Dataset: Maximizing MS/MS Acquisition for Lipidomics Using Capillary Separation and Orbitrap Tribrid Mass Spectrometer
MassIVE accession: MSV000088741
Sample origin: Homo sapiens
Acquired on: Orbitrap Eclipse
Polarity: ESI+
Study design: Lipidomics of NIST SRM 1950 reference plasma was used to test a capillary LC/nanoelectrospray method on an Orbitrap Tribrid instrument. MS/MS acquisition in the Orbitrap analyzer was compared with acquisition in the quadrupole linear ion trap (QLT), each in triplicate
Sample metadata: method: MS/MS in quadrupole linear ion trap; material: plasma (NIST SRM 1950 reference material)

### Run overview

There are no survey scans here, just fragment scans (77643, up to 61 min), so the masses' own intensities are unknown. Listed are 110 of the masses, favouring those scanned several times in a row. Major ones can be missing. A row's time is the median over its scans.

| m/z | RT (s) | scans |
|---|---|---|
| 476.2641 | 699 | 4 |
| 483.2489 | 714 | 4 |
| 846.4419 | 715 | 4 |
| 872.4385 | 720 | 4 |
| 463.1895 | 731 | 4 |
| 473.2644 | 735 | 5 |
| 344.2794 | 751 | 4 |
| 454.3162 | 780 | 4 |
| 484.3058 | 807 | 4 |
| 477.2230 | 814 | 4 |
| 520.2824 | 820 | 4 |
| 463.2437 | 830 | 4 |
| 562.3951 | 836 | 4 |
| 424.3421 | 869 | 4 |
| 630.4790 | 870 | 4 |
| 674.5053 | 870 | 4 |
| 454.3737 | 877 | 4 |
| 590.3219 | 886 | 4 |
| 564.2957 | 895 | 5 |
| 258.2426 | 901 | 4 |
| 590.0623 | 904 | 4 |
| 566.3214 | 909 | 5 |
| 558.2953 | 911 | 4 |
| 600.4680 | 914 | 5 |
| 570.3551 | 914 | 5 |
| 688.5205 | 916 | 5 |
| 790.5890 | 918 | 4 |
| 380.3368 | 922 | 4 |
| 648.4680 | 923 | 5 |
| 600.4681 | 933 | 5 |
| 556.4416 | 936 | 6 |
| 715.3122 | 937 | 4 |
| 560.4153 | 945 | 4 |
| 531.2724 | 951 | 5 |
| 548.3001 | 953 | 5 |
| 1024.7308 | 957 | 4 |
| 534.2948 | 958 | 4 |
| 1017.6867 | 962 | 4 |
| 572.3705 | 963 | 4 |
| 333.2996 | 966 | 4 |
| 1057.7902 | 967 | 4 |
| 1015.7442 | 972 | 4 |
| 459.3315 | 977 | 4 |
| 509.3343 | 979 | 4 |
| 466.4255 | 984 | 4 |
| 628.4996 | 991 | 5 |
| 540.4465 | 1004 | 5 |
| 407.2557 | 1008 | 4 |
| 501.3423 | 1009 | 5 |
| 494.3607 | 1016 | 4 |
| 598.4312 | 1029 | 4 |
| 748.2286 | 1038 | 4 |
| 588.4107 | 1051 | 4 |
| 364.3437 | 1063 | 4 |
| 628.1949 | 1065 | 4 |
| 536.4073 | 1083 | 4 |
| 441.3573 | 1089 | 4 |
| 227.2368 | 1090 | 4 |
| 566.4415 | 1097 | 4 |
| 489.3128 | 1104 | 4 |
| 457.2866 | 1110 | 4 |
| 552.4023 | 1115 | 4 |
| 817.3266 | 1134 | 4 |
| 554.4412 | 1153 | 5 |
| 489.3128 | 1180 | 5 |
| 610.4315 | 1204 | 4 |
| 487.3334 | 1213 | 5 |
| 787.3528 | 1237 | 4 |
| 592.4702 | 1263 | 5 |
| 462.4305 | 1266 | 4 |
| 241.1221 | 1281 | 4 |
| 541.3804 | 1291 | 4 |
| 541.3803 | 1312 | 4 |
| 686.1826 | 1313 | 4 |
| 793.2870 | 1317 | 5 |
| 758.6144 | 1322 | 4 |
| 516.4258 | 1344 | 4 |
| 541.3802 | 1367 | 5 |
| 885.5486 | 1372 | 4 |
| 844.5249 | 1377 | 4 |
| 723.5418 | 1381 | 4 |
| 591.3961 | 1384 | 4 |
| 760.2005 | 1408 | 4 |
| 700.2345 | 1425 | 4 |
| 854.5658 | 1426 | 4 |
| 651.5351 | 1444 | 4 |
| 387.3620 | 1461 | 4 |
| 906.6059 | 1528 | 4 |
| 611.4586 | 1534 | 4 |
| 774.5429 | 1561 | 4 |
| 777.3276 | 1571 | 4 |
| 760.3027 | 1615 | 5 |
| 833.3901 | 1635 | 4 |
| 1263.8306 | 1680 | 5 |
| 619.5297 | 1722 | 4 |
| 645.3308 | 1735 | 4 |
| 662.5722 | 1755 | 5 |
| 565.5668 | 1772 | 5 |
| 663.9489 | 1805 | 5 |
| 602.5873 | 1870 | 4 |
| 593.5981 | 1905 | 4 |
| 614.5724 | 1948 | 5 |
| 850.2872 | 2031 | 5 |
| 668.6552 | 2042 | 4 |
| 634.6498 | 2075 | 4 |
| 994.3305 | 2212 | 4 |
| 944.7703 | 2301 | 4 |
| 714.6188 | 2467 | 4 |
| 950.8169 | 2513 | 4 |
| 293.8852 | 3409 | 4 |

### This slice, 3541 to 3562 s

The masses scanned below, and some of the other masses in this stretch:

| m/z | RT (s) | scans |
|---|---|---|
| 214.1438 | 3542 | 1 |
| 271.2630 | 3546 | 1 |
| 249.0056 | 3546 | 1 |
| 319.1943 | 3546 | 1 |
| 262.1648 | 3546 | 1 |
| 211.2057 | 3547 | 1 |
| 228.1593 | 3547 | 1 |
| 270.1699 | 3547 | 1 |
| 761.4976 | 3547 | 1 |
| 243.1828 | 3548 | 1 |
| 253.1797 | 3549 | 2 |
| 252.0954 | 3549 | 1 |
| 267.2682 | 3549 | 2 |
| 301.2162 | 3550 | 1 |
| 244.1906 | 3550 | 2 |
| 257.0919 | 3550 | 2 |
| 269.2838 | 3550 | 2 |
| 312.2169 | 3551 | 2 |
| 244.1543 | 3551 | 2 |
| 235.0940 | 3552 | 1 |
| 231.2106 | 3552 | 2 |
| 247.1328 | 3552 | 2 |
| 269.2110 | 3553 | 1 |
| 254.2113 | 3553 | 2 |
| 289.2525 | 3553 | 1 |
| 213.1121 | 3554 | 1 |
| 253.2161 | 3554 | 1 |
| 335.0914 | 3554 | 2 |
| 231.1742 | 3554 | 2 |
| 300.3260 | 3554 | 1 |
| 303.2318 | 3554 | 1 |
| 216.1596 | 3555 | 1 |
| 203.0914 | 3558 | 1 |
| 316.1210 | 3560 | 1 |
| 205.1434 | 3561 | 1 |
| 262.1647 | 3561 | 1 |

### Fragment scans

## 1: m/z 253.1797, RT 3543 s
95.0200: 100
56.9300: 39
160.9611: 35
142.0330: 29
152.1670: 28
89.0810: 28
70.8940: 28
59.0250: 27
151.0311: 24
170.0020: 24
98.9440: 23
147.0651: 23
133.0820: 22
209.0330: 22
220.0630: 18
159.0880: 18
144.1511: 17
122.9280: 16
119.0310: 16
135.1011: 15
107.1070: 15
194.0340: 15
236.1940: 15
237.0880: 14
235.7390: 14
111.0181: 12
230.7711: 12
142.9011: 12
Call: Ion formula probably C15H25O3+. Some main peaks are unassigned, so the spectrum may be mixed.

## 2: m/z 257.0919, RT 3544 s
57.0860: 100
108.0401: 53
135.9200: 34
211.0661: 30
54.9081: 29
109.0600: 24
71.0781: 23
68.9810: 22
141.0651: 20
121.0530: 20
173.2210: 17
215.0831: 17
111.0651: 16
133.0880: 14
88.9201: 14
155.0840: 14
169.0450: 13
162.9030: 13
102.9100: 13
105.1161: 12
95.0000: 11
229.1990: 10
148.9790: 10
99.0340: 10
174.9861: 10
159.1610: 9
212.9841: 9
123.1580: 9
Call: No confident formula. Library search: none.

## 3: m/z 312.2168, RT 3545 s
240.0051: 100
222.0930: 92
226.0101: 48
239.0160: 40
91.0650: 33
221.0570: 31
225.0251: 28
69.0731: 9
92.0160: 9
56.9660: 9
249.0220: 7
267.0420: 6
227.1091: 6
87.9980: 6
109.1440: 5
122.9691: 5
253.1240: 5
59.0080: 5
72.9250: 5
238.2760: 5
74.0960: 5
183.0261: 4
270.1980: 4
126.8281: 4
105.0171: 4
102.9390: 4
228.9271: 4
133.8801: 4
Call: Ion formula probably C17H30NO4+. Some main peaks are unassigned, so the spectrum may be mixed.

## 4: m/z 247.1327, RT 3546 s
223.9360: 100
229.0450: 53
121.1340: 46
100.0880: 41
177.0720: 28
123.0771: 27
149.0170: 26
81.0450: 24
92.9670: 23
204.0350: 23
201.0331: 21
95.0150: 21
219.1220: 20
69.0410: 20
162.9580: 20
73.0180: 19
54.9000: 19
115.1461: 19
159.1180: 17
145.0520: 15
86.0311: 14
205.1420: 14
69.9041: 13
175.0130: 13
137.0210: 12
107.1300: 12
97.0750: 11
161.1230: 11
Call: Ion formula probably C15H19O3+. This ion alone may not settle the call. Some main peaks are unassigned, so the spectrum may be mixed.

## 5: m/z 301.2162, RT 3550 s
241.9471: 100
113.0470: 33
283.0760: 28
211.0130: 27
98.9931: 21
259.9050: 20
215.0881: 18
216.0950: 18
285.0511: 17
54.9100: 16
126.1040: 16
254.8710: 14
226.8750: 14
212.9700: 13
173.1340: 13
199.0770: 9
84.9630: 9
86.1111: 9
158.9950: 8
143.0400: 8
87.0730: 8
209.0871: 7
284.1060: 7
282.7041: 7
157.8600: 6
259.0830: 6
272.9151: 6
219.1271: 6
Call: Ion formula probably C20H29O2+. Some main peaks are unassigned, so the spectrum may be mixed.

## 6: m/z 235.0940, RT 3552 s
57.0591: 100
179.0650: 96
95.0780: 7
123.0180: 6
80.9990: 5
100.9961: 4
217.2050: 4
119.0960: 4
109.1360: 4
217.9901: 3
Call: Ion formula probably C11H16NaO4+. This ion alone may not settle the call.

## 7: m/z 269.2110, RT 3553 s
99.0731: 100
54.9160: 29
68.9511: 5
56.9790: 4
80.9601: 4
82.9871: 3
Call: Ion formula probably C16H29O3+. This ion alone may not settle the call. Some main peaks are unassigned, so the spectrum may be mixed.

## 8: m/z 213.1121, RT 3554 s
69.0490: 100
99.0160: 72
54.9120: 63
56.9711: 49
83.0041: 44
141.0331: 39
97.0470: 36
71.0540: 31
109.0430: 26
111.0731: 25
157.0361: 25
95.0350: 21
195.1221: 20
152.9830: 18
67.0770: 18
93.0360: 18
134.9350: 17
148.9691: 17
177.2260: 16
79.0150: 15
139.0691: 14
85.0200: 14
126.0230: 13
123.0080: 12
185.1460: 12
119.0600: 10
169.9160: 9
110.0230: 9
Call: No confident formula. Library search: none.

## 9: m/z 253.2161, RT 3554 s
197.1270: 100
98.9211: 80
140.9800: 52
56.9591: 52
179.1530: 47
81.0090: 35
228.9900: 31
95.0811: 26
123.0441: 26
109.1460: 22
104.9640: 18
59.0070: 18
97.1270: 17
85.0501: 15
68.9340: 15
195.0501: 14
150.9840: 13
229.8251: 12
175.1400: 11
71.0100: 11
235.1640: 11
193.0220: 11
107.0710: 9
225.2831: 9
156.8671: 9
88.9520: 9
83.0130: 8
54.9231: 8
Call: Ion formula probably C16H29O2+. Some main peaks are unassigned, so the spectrum may be mixed.

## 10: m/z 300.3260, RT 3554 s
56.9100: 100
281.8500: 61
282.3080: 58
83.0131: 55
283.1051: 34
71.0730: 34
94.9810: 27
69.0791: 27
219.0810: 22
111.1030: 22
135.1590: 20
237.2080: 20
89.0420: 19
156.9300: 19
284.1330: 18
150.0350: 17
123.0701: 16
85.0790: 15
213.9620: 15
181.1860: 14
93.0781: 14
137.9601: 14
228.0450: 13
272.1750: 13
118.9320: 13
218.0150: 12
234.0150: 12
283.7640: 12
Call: No confident formula. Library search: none.

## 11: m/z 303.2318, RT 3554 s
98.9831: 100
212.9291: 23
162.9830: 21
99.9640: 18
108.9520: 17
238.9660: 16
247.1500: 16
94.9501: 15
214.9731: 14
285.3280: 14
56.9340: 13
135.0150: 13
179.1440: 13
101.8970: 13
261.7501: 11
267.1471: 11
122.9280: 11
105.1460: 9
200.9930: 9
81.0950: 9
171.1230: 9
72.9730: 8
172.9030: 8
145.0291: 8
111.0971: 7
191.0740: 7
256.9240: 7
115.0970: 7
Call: Ion formula probably C20H31O2+. Some main peaks are unassigned, so the spectrum may be mixed.

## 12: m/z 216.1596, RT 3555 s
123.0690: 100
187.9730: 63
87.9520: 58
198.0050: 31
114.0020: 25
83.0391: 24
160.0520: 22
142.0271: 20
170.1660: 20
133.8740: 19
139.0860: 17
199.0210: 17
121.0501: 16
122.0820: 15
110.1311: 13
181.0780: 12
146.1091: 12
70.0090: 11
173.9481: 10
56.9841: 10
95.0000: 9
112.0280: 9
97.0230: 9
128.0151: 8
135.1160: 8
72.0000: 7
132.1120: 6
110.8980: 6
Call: Ion formula probably C11H22NO3+. Some main peaks are unassigned, so the spectrum may be mixed.

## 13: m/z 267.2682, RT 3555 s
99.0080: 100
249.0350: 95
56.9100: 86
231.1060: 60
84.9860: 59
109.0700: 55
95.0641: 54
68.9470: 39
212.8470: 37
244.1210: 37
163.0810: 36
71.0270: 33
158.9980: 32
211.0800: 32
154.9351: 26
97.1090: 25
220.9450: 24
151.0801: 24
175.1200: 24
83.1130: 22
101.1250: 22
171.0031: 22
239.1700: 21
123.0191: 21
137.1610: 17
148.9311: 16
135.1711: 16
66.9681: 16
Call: No confident formula. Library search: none.

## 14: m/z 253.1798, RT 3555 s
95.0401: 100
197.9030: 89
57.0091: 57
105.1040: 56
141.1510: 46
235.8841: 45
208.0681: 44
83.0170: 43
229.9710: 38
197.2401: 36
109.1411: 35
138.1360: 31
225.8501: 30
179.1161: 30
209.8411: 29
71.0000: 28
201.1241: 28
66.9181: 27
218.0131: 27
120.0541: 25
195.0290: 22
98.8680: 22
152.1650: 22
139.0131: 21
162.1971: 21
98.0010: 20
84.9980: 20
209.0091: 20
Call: No confident formula. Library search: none.

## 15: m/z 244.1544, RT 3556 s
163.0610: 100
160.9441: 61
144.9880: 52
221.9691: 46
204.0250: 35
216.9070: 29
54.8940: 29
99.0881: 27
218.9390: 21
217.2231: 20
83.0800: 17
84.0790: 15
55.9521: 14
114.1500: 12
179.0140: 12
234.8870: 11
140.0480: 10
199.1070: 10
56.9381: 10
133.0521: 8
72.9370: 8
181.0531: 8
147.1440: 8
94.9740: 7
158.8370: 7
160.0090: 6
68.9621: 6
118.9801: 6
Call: Ion formula probably C12H22NO4+. Some main peaks are unassigned, so the spectrum may be mixed.

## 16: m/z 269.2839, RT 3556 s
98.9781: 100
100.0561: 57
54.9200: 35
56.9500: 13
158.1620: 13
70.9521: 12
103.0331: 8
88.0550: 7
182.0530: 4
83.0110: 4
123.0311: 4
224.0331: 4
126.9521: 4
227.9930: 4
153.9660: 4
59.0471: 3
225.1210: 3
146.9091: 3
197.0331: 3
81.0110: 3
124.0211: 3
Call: Ion formula probably C18H37O+. A better scan would help confirm this. Some main peaks are unassigned, so the spectrum may be mixed.

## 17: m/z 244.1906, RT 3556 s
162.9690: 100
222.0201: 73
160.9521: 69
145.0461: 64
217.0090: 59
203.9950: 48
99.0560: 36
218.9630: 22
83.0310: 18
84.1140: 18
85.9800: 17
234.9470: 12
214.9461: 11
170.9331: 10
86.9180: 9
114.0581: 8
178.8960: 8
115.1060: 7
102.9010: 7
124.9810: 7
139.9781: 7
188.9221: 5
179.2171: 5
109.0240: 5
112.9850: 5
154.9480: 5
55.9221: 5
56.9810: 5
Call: Ion formula probably C13H26NO3+. Some main peaks are unassigned, so the spectrum may be mixed.

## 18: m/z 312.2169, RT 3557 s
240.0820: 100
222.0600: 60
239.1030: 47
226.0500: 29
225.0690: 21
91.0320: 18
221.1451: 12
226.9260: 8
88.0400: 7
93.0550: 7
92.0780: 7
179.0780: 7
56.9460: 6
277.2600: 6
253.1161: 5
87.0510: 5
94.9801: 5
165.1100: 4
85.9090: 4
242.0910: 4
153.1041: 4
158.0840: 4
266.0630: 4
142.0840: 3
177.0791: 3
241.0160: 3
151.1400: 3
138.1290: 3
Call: Ion formula probably C17H30NO4+. Some main peaks are unassigned, so the spectrum may be mixed.

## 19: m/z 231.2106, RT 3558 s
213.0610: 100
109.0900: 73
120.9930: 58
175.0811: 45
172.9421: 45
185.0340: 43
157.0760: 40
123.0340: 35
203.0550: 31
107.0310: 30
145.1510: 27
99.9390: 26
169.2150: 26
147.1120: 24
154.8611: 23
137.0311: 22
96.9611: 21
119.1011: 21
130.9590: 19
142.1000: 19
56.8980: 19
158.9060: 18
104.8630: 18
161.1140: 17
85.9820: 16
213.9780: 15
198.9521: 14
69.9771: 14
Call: No confident formula. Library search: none.

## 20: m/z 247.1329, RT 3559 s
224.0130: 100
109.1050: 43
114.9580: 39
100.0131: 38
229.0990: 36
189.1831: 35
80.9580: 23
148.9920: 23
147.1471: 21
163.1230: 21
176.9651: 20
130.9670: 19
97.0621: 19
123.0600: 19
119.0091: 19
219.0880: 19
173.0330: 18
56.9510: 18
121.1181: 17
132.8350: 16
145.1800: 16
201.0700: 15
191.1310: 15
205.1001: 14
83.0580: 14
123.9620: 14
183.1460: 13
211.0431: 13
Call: No confident formula. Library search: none.

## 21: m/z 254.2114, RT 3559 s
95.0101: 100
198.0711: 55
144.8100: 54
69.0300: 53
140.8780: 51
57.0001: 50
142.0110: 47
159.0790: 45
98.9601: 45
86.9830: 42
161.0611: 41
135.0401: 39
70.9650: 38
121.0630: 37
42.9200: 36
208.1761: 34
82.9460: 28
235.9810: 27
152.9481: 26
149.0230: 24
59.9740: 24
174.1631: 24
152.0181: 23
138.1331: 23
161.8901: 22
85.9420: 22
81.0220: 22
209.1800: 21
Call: Ion formula probably C15H28NO2+. Some main peaks are unassigned, so the spectrum may be mixed.

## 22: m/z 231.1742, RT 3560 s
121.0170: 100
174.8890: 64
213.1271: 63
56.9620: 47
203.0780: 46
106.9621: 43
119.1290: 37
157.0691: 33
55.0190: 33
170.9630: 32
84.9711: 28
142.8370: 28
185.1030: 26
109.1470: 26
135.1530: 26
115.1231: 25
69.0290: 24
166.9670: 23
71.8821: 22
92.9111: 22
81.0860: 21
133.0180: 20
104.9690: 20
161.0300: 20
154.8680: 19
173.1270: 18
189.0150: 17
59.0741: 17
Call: No confident formula. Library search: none.

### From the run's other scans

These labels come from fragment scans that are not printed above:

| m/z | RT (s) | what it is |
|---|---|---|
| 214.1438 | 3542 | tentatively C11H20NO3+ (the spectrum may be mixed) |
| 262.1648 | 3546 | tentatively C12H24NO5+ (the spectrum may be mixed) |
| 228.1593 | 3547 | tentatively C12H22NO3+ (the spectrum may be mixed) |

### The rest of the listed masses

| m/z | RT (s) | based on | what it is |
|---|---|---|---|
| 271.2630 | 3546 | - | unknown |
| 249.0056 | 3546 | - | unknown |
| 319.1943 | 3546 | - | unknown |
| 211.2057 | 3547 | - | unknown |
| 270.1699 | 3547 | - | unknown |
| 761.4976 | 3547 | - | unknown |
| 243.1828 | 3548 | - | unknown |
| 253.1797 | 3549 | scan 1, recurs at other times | tentatively C15H25O3+ (the spectrum may be mixed) (perhaps background, or a peak's tail) |
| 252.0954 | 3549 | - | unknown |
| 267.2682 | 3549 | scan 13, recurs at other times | unknown (perhaps background, or a peak's tail) |
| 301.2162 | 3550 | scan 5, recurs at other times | tentatively C20H29O2+ (the spectrum may be mixed) (perhaps background, or a peak's tail) |
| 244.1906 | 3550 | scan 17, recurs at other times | tentatively C13H26NO3+ (the spectrum may be mixed) (perhaps background, or a peak's tail) |
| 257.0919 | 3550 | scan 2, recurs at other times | unknown (perhaps background, or a peak's tail) |
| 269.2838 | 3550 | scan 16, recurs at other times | tentatively C18H37O+ (the spectrum may be mixed) (perhaps background, or a peak's tail) |
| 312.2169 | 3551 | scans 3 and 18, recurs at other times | tentatively C17H30NO4+ (the spectrum may be mixed) (perhaps background, or a peak's tail) |
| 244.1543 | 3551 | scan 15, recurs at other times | tentatively C12H22NO4+ (the spectrum may be mixed) (perhaps background, or a peak's tail) |
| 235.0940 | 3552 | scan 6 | tentatively C11H16NaO4+ |
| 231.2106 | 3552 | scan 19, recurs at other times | unknown (perhaps background, or a peak's tail) |
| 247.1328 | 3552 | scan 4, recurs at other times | tentatively C15H19O3+ (the spectrum may be mixed) (perhaps background, or a peak's tail) |
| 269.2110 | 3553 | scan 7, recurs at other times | tentatively C16H29O3+ (the spectrum may be mixed) (perhaps background, or a peak's tail) |
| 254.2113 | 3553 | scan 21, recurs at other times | tentatively C15H28NO2+ (the spectrum may be mixed) (perhaps background, or a peak's tail) |
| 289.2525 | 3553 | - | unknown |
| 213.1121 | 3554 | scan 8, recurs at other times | unknown (perhaps background, or a peak's tail) |
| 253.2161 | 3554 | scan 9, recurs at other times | tentatively C16H29O2+ (the spectrum may be mixed) (perhaps background, or a peak's tail) |
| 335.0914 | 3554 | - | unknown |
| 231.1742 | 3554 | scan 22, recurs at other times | unknown (perhaps background, or a peak's tail) |
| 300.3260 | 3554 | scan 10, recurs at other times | unknown (perhaps background, or a peak's tail) |
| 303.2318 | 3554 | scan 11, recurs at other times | tentatively C20H31O2+ (the spectrum may be mixed) (perhaps background, or a peak's tail) |
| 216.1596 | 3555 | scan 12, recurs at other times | tentatively C11H22NO3+ (the spectrum may be mixed) (perhaps background, or a peak's tail) |
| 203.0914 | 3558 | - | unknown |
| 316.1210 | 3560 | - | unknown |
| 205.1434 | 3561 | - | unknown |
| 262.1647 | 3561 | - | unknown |